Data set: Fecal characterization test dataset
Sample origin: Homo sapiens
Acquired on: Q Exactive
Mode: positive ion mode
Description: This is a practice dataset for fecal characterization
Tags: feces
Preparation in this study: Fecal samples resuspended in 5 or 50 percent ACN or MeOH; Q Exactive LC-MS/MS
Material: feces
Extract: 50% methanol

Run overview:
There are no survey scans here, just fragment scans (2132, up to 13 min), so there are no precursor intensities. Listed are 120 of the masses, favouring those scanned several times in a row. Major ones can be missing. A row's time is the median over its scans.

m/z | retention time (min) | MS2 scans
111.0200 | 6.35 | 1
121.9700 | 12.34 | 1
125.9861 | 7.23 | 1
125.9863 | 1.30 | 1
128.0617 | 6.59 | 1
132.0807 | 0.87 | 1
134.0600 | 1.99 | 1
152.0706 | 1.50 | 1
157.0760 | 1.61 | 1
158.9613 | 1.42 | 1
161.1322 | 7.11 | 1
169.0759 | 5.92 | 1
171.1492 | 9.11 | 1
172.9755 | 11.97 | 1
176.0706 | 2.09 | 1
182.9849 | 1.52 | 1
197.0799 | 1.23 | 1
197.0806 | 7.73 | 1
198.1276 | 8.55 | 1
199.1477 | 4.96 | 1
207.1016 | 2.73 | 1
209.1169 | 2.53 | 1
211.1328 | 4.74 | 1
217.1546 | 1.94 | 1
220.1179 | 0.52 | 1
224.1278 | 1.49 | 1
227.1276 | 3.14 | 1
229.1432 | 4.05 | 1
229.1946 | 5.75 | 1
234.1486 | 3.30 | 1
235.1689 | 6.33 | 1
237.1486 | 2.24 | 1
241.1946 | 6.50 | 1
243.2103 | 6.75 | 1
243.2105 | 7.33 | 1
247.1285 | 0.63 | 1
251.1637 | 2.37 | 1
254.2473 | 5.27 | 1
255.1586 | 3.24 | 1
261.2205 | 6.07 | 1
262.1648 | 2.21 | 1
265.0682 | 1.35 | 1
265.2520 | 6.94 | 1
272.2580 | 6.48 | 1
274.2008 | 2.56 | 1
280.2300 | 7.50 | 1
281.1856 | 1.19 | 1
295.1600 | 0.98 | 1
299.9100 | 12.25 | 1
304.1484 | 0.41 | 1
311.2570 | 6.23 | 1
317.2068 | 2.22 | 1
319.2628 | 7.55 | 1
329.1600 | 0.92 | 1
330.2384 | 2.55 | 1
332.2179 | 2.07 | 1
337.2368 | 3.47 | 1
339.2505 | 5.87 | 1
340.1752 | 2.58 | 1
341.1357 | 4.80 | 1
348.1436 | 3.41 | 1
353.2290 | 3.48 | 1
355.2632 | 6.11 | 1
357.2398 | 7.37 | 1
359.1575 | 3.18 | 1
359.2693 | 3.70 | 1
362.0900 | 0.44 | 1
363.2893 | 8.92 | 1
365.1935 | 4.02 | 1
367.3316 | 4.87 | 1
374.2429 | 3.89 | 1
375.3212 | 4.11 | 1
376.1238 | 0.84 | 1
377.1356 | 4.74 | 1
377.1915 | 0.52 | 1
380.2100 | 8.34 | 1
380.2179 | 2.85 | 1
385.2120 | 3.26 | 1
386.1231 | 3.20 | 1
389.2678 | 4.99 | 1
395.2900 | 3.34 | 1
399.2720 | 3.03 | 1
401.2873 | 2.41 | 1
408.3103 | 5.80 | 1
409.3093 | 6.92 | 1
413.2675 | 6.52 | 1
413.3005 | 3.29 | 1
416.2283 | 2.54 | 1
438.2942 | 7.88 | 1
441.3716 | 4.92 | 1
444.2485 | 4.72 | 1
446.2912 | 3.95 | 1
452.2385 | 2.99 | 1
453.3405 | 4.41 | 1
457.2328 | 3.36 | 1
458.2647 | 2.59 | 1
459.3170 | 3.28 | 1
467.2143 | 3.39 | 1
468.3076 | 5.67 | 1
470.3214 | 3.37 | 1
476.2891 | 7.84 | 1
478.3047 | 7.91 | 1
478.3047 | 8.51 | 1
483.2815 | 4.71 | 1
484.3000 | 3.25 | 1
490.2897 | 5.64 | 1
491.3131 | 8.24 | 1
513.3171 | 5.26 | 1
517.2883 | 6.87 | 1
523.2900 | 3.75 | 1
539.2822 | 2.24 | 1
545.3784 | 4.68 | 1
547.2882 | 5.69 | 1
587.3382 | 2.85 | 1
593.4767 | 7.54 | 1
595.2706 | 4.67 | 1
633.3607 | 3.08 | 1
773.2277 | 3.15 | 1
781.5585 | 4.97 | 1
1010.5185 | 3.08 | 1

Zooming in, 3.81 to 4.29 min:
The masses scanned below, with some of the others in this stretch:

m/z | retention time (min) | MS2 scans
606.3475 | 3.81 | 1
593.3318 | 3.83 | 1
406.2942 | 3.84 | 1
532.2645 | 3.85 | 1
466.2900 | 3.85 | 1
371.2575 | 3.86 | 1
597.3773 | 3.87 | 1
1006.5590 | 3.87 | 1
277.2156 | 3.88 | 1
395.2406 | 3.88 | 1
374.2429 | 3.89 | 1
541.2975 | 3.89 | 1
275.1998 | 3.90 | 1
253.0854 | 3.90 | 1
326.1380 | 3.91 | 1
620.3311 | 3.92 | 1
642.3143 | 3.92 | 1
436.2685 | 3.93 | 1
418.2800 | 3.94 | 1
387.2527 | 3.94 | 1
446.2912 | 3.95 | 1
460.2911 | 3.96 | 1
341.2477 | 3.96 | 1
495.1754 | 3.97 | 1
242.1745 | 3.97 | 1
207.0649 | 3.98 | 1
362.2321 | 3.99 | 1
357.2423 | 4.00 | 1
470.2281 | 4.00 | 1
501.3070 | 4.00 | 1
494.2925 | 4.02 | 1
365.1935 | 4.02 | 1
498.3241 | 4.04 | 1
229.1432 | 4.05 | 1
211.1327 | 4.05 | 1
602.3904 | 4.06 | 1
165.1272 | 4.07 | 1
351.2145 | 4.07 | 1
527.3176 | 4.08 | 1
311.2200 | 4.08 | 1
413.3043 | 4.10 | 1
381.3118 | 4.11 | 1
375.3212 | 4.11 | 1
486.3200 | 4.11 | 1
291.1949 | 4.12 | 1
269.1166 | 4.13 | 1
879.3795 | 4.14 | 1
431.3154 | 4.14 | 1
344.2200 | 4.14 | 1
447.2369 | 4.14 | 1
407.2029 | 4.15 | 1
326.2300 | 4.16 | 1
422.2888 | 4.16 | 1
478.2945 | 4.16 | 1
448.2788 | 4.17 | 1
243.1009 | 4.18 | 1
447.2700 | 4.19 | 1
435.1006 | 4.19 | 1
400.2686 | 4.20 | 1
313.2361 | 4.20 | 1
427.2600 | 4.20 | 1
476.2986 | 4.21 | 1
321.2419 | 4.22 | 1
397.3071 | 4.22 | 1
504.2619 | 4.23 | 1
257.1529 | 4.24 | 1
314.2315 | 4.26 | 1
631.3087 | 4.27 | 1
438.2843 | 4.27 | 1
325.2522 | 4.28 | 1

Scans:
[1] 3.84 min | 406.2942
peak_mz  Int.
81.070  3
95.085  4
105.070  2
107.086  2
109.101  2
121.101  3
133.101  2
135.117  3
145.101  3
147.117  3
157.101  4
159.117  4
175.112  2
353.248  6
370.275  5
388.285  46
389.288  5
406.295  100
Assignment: Level 3: related to the [M+H]+ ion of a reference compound, COC(=O)CCC(C)C1CCC2C3CC(=O)C4CC(O)CCC4(C)C3CCC12C, with +N -CH (+0.9952 Da). Ion C24H40NO4+, neutral C24H39NO4. The scaffold is a hypothesis.
Peaks:
- 81.070 C6H9+
- 95.085 C7H11+
- 105.070 C8H9+
- 107.086 C8H11+
- 109.101 C8H13+
- 121.101 C9H13+
- 133.101 C10H13+
- 135.117 C10H15+
- 145.101 C11H13+
- 147.117 C11H15+
- 157.101 C12H13+
- 159.117 C12H15+
- 175.112 C12H15O+
- 370.275 C24H36NO2+ (2 H2O lost)
- 388.285 C24H38NO3+ (H2O lost)
- 406.295 precursor

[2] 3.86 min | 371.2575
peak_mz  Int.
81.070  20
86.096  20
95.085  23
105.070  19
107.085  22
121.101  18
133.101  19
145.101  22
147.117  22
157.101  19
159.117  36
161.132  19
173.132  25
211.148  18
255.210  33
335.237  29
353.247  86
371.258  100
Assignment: The ion is best explained as C24H35O3+.
Peaks:
- 81.070 C6H9+
- 95.085 C7H11+
- 105.070 C8H9+
- 107.085 C8H11+
- 121.101 C9H13+
- 133.101 C10H13+
- 145.101 C11H13+
- 147.117 C11H15+
- 157.101 C12H13+
- 159.117 C12H15+
- 161.132 C12H17+
- 173.132 C13H17+
- 211.148 C16H19+
- 255.210 C19H27+
- 335.237 C24H31O+ (2 H2O lost)
- 353.247 C24H33O2+ (H2O lost)
- 371.258 precursor

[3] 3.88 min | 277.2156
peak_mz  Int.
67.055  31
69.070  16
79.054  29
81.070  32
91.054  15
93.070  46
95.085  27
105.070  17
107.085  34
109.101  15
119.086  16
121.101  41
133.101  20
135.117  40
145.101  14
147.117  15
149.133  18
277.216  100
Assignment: Ion formula C18H29O2+; adduct and structure open.
Peaks:
- 67.055 C5H7+
- 69.070 C5H9+
- 79.054 C6H7+
- 81.070 C6H9+
- 91.054 C7H7+
- 93.070 C7H9+
- 95.085 C7H11+
- 105.070 C8H9+
- 107.085 C8H11+
- 109.101 C8H13+
- 119.086 C9H11+
- 121.101 C9H13+
- 133.101 C10H13+
- 135.117 C10H15+
- 145.101 C11H13+
- 147.117 C11H15+
- 149.133 C11H17+
- 277.216 precursor

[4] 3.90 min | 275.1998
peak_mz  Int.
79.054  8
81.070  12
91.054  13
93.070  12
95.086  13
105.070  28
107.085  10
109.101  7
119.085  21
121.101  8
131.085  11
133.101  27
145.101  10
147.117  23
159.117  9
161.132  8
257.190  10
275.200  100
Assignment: Ion formula C18H27O2+; adduct and structure open. Likely class: Fatty Acyls.
Peaks:
- 79.054 C6H7+
- 81.070 C6H9+
- 91.054 C7H7+
- 93.070 C7H9+
- 95.086 C7H11+
- 105.070 C8H9+
- 107.085 C8H11+
- 109.101 C8H13+
- 119.085 C9H11+
- 121.101 C9H13+
- 131.085 C10H11+
- 133.101 C10H13+
- 145.101 C11H13+
- 147.117 C11H15+
- 159.117 C12H15+
- 161.132 C12H17+
- 257.190 C18H25O+ (H2O lost)
- 275.200 precursor

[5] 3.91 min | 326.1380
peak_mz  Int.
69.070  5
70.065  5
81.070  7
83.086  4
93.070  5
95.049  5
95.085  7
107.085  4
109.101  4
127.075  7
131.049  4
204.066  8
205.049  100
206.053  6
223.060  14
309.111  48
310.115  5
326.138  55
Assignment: Ion formula C19H20NO4+; adduct and structure open.
Peaks:
- 69.070 C5H9+
- 70.065 C4H8N+
- 81.070 C6H9+
- 93.070 C7H9+
- 95.049 C6H7O+
- 95.085 C7H11+
- 107.085 C8H11+
- 109.101 C8H13+
- 127.075 C7H11O2+
- 204.066 C11H10NO3+
- 205.049 C11H9O4+
- 309.111 C19H17O4+ (NH3 lost)
- 326.138 precursor

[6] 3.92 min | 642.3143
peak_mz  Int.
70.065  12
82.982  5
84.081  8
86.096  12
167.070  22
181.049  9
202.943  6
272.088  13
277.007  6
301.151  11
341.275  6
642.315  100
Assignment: Small ions: 86.096 C5H12N+, 84.081 C5H10N+, 70.065 C4H8N+. Commonly read as 86.096 (leucine or isoleucine immonium), 84.081 (lysine or pipecolate immonium), 70.065 (proline immonium), though other structures fit.

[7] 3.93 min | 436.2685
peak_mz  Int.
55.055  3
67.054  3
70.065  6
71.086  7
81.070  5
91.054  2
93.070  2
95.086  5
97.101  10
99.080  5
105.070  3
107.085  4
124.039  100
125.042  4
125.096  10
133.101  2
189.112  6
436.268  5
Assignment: Best ion formula, uncertain: C24H38NO6+. The call may need more than this one scan.
Peaks:
- 71.086 C5H11+
- 81.070 C6H9+
- 95.086 C7H11+
- 97.101 C7H13+
- 99.080 C6H11O+
- 107.085 C8H11+
- 125.096 C8H13O+
- 189.112 C9H17O4+
- 436.268 precursor

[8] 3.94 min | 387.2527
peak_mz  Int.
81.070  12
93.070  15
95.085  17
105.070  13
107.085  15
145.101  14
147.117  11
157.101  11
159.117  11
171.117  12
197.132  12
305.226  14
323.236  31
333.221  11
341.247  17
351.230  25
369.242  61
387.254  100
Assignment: Ion formula C24H35O4+; adduct and structure open. Likely class: Steroids and steroid derivatives.
Peaks:
- 81.070 C6H9+
- 93.070 C7H9+
- 95.085 C7H11+
- 105.070 C8H9+
- 107.085 C8H11+
- 145.101 C11H13+
- 147.117 C11H15+
- 157.101 C12H13+
- 159.117 C12H15+
- 171.117 C13H15+
- 197.132 C15H17+
- 305.226 C23H29+
- 323.236 C23H31O+ (CH2O2 + H2O lost)
- 333.221 C24H29O+ (3 H2O lost)
- 341.247 C23H33O2+ (CH2O2 lost)
- 369.242 C24H33O3+ (H2O lost)
- 387.254 precursor
Chance of each structure for C24H34O4 [M+H]+:
- 3,12-Dioxo-5beta-chol-14-en-24-oic Acid, CC(CCC(=O)O)C1CC=C2C3CCC4CC(=O)CCC4(C)C3CC(=O)C21C (19%)
- CC(CC(O)C(=O)O)C1CCC2C3=CCC4CC(=O)CCC4(C)C3C=CC21C (in silico) (4%)
- something else (77%)

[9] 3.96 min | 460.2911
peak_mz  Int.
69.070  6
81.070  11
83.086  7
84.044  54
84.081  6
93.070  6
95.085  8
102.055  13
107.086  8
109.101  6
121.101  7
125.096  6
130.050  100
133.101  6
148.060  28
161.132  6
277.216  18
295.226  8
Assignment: Likely formula C23H41NO8 ([M+H]+, ion C23H42NO8+). Likely class: Carboxylic acids and derivatives.
Peaks:
- 69.070 C5H9+
- 81.070 C6H9+
- 83.086 C6H11+
- 84.044 C4H6NO+
- 84.081 C5H10N+
- 93.070 C7H9+
- 95.085 C7H11+
- 102.055 C4H8NO2+
- 107.086 C8H11+
- 109.101 C8H13+
- 121.101 C9H13+
- 125.096 C8H13O+
- 130.050 C5H8NO3+
- 133.101 C10H13+
- 148.060 C5H10NO4+
- 161.132 C12H17+
- 277.216 C18H29O2+
- 295.226 C18H31O3+

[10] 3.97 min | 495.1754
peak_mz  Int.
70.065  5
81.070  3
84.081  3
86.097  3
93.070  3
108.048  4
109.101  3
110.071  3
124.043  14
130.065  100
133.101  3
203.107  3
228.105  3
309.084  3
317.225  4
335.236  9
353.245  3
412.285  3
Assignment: Small ions: 130.065 C9H8N+, 70.065 C4H8N+. Commonly read as 130.065 (indole methylene), though other structures fit. Tentative formulas, best first: C27H31N2O3S2+, score 0.09.

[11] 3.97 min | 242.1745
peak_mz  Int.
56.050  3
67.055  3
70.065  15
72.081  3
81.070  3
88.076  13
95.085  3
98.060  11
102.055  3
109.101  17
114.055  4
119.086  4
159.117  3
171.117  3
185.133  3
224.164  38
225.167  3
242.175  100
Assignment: Ion formula C13H24NO3+; adduct and structure open.
Peaks:
- 56.050 C3H6N+
- 67.055 C5H7+
- 70.065 C4H8N+
- 72.081 C4H10N+
- 81.070 C6H9+
- 88.076 C4H10NO+
- 95.085 C7H11+
- 98.060 C5H8NO+
- 102.055 C4H8NO2+
- 109.101 C8H13+
- 114.055 C5H8NO2+
- 119.086 C9H11+
- 159.117 C12H15+
- 171.117 C13H15+
- 224.164 C13H22NO2+ (H2O lost)
- 242.175 precursor

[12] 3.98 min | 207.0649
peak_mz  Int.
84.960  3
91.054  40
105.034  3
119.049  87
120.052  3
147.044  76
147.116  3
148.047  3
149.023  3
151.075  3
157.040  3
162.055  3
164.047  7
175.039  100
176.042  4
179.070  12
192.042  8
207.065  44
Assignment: [M+H-H2O]+, C11H12O5, C(=Cc1cc(OC)c(O)c(OC)c1)C(=O)O, Sinapic acid [level 2]. Compound class: Phenylpropanoids and polyketides / Cinnamic acids and derivatives.
Peaks:
- 91.054 C7H7+ benzyl/tropylium
- 105.034 C7H5O+
- 119.049 C8H7O+ (C3H4O3 lost)
- 147.044 C9H7O2+ coumaroyl acylium
- 149.023 C8H5O3+ (C3H6O lost)
- 175.039 C10H7O3+ (CH4O lost)
- 179.070 C10H11O3+ (CO lost)
- 207.065 precursor

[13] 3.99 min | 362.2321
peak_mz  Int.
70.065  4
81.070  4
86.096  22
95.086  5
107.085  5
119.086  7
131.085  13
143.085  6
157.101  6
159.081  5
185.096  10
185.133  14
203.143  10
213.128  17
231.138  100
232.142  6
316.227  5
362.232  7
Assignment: Likely formula C21H31NO4 ([M+H]+, ion C21H32NO4+).
Peaks:
- 70.065 C4H8N+
- 81.070 C6H9+
- 86.096 C5H12N+
- 95.086 C7H11+
- 107.085 C8H11+
- 119.086 C9H11+
- 131.085 C10H11+
- 143.085 C11H11+
- 157.101 C12H13+
- 159.081 C11H11O+
- 185.096 C13H13O+
- 185.133 C14H17+
- 203.143 C14H19O+
- 213.128 C15H17O+
- 231.138 C15H19O2+
- 316.227 C20H30NO2+ (CH2O2 lost)
- 362.232 precursor

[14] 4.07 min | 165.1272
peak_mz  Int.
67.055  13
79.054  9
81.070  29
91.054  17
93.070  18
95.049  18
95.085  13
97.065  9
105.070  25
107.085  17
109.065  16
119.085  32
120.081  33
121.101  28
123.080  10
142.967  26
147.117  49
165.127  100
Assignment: Losses from the precursor: H2O to 147.117, C3H6 to 123.080, C2H6O to 119.085, C4H8 to 109.065. Small ions: 147.117 C11H15+, 123.080 C8H11O+, 121.101 C9H13+, 120.081 C8H10N+, 119.085 C9H11+, 109.065 C7H9O+, 107.085 C8H11+, 105.070 C8H9+, 97.065 C6H9O+, 95.085 C7H11+, 95.049 C6H7O+, 93.070 C7H9+, 91.054 C7H7+, 81.070 C6H9+, 79.054 C6H7+, 67.055 C5H7+. Commonly read as 120.081 (phenylalanine immonium), 91.054 (benzyl or tropylium), though other structures fit.

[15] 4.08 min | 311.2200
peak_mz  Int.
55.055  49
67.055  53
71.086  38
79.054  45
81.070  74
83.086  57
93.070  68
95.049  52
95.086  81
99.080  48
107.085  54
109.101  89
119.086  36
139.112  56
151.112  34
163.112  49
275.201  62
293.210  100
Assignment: Ion formula C18H31O4+; adduct and structure open.
Peaks:
- 55.055 C4H7+
- 67.055 C5H7+
- 71.086 C5H11+
- 79.054 C6H7+
- 81.070 C6H9+
- 83.086 C6H11+
- 93.070 C7H9+
- 95.049 C6H7O+
- 95.086 C7H11+
- 99.080 C6H11O+
- 107.085 C8H11+
- 109.101 C8H13+
- 119.086 C9H11+
- 139.112 C9H15O+
- 151.112 C10H15O+
- 163.112 C11H15O+
- 275.201 C18H27O2+ (2 H2O lost)
- 293.210 C18H29O3+ (H2O lost)

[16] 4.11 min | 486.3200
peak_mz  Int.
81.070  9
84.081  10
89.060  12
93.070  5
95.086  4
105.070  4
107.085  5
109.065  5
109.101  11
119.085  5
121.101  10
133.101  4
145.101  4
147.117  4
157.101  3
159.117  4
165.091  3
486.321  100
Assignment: Best ion formula, uncertain: C29H44NO5+.
Peaks:
- 81.070 C6H9+
- 84.081 C5H10N+
- 93.070 C7H9+
- 95.086 C7H11+
- 105.070 C8H9+
- 107.085 C8H11+
- 109.065 C7H9O+
- 109.101 C8H13+
- 119.085 C9H11+
- 121.101 C9H13+
- 133.101 C10H13+
- 145.101 C11H13+
- 147.117 C11H15+
- 157.101 C12H13+
- 159.117 C12H15+
- 165.091 C10H13O2+
- 486.321 precursor

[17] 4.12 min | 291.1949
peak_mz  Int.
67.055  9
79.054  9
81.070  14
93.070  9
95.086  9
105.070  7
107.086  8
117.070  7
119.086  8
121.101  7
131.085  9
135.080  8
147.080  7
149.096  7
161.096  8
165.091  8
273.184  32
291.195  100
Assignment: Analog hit: FA 18:2;O3 | [M+H-2H2O]+ | delta -2.0157 | -H2. That gives C18H27O3+. The scaffold is a hypothesis.
Peaks:
- 67.055 C5H7+
- 79.054 C6H7+
- 81.070 C6H9+
- 93.070 C7H9+
- 95.086 C7H11+
- 105.070 C8H9+
- 107.086 C8H11+
- 117.070 C9H9+
- 119.086 C9H11+
- 121.101 C9H13+
- 131.085 C10H11+
- 135.080 C9H11O+
- 147.080 C10H11O+
- 149.096 C10H13O+
- 161.096 C11H13O+
- 273.184 C18H25O2+ (H2O lost)
- 291.195 precursor

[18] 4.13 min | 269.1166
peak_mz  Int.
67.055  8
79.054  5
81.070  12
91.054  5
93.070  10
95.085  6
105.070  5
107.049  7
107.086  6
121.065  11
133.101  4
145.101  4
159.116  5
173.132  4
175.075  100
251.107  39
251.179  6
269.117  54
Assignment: Ion formula C17H17O3+; adduct and structure open.
Peaks:
- 67.055 C5H7+
- 79.054 C6H7+
- 81.070 C6H9+
- 91.054 C7H7+
- 93.070 C7H9+
- 95.085 C7H11+
- 105.070 C8H9+
- 107.049 C7H7O+
- 107.086 C8H11+
- 121.065 C8H9O+
- 133.101 C10H13+
- 145.101 C11H13+
- 175.075 C11H11O2+ (C6H6O lost)
- 251.107 C17H15O2+ (H2O lost)
- 269.117 precursor

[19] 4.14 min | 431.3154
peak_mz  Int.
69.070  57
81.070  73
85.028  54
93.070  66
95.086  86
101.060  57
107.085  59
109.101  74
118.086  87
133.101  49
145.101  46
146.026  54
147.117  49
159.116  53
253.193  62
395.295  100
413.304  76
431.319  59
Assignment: Losses from the precursor: H2O to 413.304, 2 H2O to 395.295. Small ions: 159.116 C12H15+, 147.117 C11H15+, 145.101 C11H13+, 133.101 C10H13+, 118.086 C5H12NO2+, 109.101 C8H13+, 107.085 C8H11+, 101.060 C5H9O2+, 95.086 C7H11+, 93.070 C7H9+, 85.028 C4H5O2+, 81.070 C6H9+, 69.070 C5H9+.

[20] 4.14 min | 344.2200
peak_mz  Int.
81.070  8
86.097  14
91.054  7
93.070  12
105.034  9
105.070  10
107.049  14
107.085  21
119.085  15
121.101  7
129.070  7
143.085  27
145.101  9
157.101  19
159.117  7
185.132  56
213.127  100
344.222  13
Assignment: Ion formula C21H30NO3+; adduct and structure open.
Peaks:
- 81.070 C6H9+
- 86.097 C5H12N+
- 91.054 C7H7+
- 93.070 C7H9+
- 105.034 C7H5O+
- 105.070 C8H9+
- 107.049 C7H7O+
- 107.085 C8H11+
- 119.085 C9H11+
- 121.101 C9H13+
- 129.070 C10H9+
- 143.085 C11H11+
- 145.101 C11H13+
- 157.101 C12H13+
- 159.117 C12H15+
- 185.132 C14H17+
- 213.127 C15H17O+
- 344.222 precursor

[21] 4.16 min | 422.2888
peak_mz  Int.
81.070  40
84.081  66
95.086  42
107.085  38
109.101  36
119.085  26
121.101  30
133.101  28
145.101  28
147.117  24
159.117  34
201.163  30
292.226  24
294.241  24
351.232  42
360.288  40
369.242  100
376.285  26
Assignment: Ion formula C24H40NO5+; adduct and structure open.
Peaks:
- 81.070 C6H9+
- 95.086 C7H11+
- 107.085 C8H11+
- 109.101 C8H13+
- 119.085 C9H11+
- 121.101 C9H13+
- 133.101 C10H13+
- 145.101 C11H13+
- 147.117 C11H15+
- 159.117 C12H15+
- 201.163 C15H21+
- 292.226 C18H30NO2+
- 294.241 C18H32NO2+
- 351.232 C24H31O2+
- 369.242 C24H33O3+ (2 H2O + NH3 lost)
- 376.285 C23H38NO3+ (CH2O2 lost)

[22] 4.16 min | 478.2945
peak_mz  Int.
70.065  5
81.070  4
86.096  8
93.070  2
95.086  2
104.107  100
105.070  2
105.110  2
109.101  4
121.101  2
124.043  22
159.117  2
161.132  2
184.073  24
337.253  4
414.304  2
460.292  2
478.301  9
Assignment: A weak lead: LPC 15:2, C23H44NO7P, [M+H]+. A better scan would help confirm this.
Peaks:
- 70.065 C4H8N+
- 81.070 C6H9+
- 86.096 C5H12N+
- 104.107 C5H14NO+
- 184.073 C5H15NO4P+

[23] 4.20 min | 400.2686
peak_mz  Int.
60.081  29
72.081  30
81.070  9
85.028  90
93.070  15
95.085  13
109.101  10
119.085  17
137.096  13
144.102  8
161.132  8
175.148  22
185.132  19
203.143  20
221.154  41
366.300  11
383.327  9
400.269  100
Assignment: acylcarnitine; CAR 14:2;O2; C21H37NO6; [M+H]+. Only the carbons, unsaturation and extra oxygens of the chain are known.
Peaks:
- 60.081 C3H10N+
- 72.081 C4H10N+
- 81.070 C6H9+
- 85.028 C4H5O2+
- 93.070 C7H9+
- 95.085 C7H11+
- 109.101 C8H13+
- 119.085 C9H11+
- 137.096 C9H13O+
- 144.102 C7H14NO2+
- 161.132 C12H17+
- 175.148 C13H19+
- 185.132 C14H17+
- 203.143 C14H19O+
- 221.154 C14H21O2+
- 400.269 precursor

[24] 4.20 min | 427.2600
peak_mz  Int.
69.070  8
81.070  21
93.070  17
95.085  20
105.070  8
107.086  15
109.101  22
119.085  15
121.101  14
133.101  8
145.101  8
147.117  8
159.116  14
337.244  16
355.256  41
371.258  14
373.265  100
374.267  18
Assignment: Small ions: 159.116 C12H15+, 147.117 C11H15+, 145.101 C11H13+, 133.101 C10H13+, 121.101 C9H13+, 119.085 C9H11+, 109.101 C8H13+, 107.086 C8H11+, 105.070 C8H9+, 95.085 C7H11+, 93.070 C7H9+, 81.070 C6H9+, 69.070 C5H9+.

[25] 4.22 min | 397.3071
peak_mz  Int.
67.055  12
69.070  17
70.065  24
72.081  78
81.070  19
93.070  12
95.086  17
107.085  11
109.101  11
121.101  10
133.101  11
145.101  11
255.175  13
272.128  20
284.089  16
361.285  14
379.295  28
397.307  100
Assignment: Likely formula C22H40N2O4 ([M+H]+, ion C22H41N2O4+).
Peaks:
- 67.055 C5H7+
- 69.070 C5H9+
- 70.065 C4H8N+
- 72.081 C4H10N+
- 81.070 C6H9+
- 93.070 C7H9+
- 95.086 C7H11+
- 107.085 C8H11+
- 109.101 C8H13+
- 121.101 C9H13+
- 133.101 C10H13+
- 145.101 C11H13+
- 361.285 C22H37N2O2+ (2 H2O lost)
- 379.295 C22H39N2O3+ (H2O lost)
- 397.307 precursor

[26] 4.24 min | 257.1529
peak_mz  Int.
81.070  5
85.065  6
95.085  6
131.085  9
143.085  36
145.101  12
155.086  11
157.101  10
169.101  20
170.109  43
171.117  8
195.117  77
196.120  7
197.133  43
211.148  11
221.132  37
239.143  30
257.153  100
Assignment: Ion formula C17H21O2+; adduct and structure open.
Peaks:
- 81.070 C6H9+
- 85.065 C5H9O+
- 95.085 C7H11+
- 131.085 C10H11+
- 143.085 C11H11+
- 145.101 C11H13+
- 155.086 C12H11+
- 157.101 C12H13+
- 169.101 C13H13+ (C4H8O2 lost)
- 170.109 C13H14+•
- 171.117 C13H15+ (C4H6O2 lost)
- 195.117 C15H15+ (C2H6O2 lost)
- 197.133 C15H17+ (C2H4O2 lost)
- 211.148 C16H19+ (CH2O2 lost)
- 221.132 C17H17+ (2 H2O lost)
- 239.143 C17H19O+ (H2O lost)
- 257.153 precursor

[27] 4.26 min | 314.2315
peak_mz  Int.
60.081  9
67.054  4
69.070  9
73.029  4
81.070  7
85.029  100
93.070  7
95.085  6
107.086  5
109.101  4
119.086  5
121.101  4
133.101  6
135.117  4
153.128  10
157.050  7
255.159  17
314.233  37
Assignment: Level 3: CAR 10:1 | C17H31NO4 | [M+H]+.
Peaks:
- 60.081 C3H10N+
- 67.054 C5H7+
- 69.070 C5H9+
- 73.029 C3H5O2+
- 81.070 C6H9+
- 85.029 C4H5O2+
- 93.070 C7H9+
- 95.085 C7H11+
- 107.086 C8H11+
- 109.101 C8H13+
- 119.086 C9H11+
- 121.101 C9H13+
- 133.101 C10H13+
- 135.117 C10H15+
- 153.128 C10H17O+
- 157.050 C7H9O4+
- 255.159 C14H23O4+ (C3H9N lost)
- 314.233 precursor

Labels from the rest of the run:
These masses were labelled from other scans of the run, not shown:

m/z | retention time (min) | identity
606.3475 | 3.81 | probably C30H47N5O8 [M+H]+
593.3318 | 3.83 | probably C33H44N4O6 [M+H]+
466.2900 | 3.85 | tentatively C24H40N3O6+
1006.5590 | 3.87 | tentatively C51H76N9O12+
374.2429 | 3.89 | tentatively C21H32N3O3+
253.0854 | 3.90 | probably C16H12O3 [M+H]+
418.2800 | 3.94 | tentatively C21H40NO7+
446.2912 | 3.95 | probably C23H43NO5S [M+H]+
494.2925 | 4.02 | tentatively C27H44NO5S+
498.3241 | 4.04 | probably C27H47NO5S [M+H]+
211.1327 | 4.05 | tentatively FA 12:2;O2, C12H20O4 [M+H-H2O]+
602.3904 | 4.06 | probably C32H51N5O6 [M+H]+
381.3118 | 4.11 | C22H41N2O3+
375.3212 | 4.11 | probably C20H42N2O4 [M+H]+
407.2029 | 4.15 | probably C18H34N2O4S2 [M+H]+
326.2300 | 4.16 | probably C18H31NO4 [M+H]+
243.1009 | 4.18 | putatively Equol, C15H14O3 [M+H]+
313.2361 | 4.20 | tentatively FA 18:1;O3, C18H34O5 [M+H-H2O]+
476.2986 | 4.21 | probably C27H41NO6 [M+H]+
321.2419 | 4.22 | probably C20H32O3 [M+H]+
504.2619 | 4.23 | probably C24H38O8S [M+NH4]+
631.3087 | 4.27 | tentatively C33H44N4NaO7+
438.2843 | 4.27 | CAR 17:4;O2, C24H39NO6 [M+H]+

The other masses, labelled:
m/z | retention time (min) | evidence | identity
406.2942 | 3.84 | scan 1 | probably C24H39NO4 [M+H]+
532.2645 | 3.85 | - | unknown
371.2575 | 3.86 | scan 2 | C24H35O3+
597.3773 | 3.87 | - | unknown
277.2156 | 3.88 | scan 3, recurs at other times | C18H29O2+ (perhaps background, or a peak's tail)
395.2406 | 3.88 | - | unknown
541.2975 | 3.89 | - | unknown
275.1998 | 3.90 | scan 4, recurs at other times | C18H27O2+ (perhaps background, or a peak's tail)
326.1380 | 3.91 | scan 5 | C19H20NO4+
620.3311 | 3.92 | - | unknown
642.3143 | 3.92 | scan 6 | unknown
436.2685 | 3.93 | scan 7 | tentatively C24H38NO6+
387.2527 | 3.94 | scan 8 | C24H35O4+
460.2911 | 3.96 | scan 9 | probably C23H41NO8 [M+H]+
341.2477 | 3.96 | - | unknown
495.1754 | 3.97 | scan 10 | unknown
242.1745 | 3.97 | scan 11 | C13H24NO3+
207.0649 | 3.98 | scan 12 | putatively Sinapic acid, C11H12O5 [M+H-H2O]+
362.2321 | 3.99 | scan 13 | probably C21H31NO4 [M+H]+
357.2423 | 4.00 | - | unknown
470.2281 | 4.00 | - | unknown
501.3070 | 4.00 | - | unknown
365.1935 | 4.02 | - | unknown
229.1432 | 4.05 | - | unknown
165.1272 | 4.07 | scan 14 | unknown
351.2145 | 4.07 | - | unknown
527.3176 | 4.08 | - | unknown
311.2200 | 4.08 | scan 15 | C18H31O4+
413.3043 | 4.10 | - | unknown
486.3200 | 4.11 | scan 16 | tentatively C29H44NO5+
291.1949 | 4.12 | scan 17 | C18H27O3+
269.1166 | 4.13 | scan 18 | C17H17O3+
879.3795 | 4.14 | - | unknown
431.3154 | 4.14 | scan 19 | unknown
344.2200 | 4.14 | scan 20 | C21H30NO3+
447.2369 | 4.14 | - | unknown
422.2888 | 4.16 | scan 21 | C24H40NO5+
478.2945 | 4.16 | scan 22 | tentatively LPC 15:2, C23H44NO7P [M+H]+
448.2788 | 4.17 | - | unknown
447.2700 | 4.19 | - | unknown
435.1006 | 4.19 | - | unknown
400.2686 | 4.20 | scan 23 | CAR 14:2;O2, C21H37NO6 [M+H]+
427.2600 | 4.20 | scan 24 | unknown
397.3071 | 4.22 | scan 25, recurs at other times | probably C22H40N2O4 [M+H]+ (perhaps background, or a peak's tail)
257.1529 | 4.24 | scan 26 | C17H21O2+
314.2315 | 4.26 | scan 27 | CAR 10:1, C17H31NO4 [M+H]+
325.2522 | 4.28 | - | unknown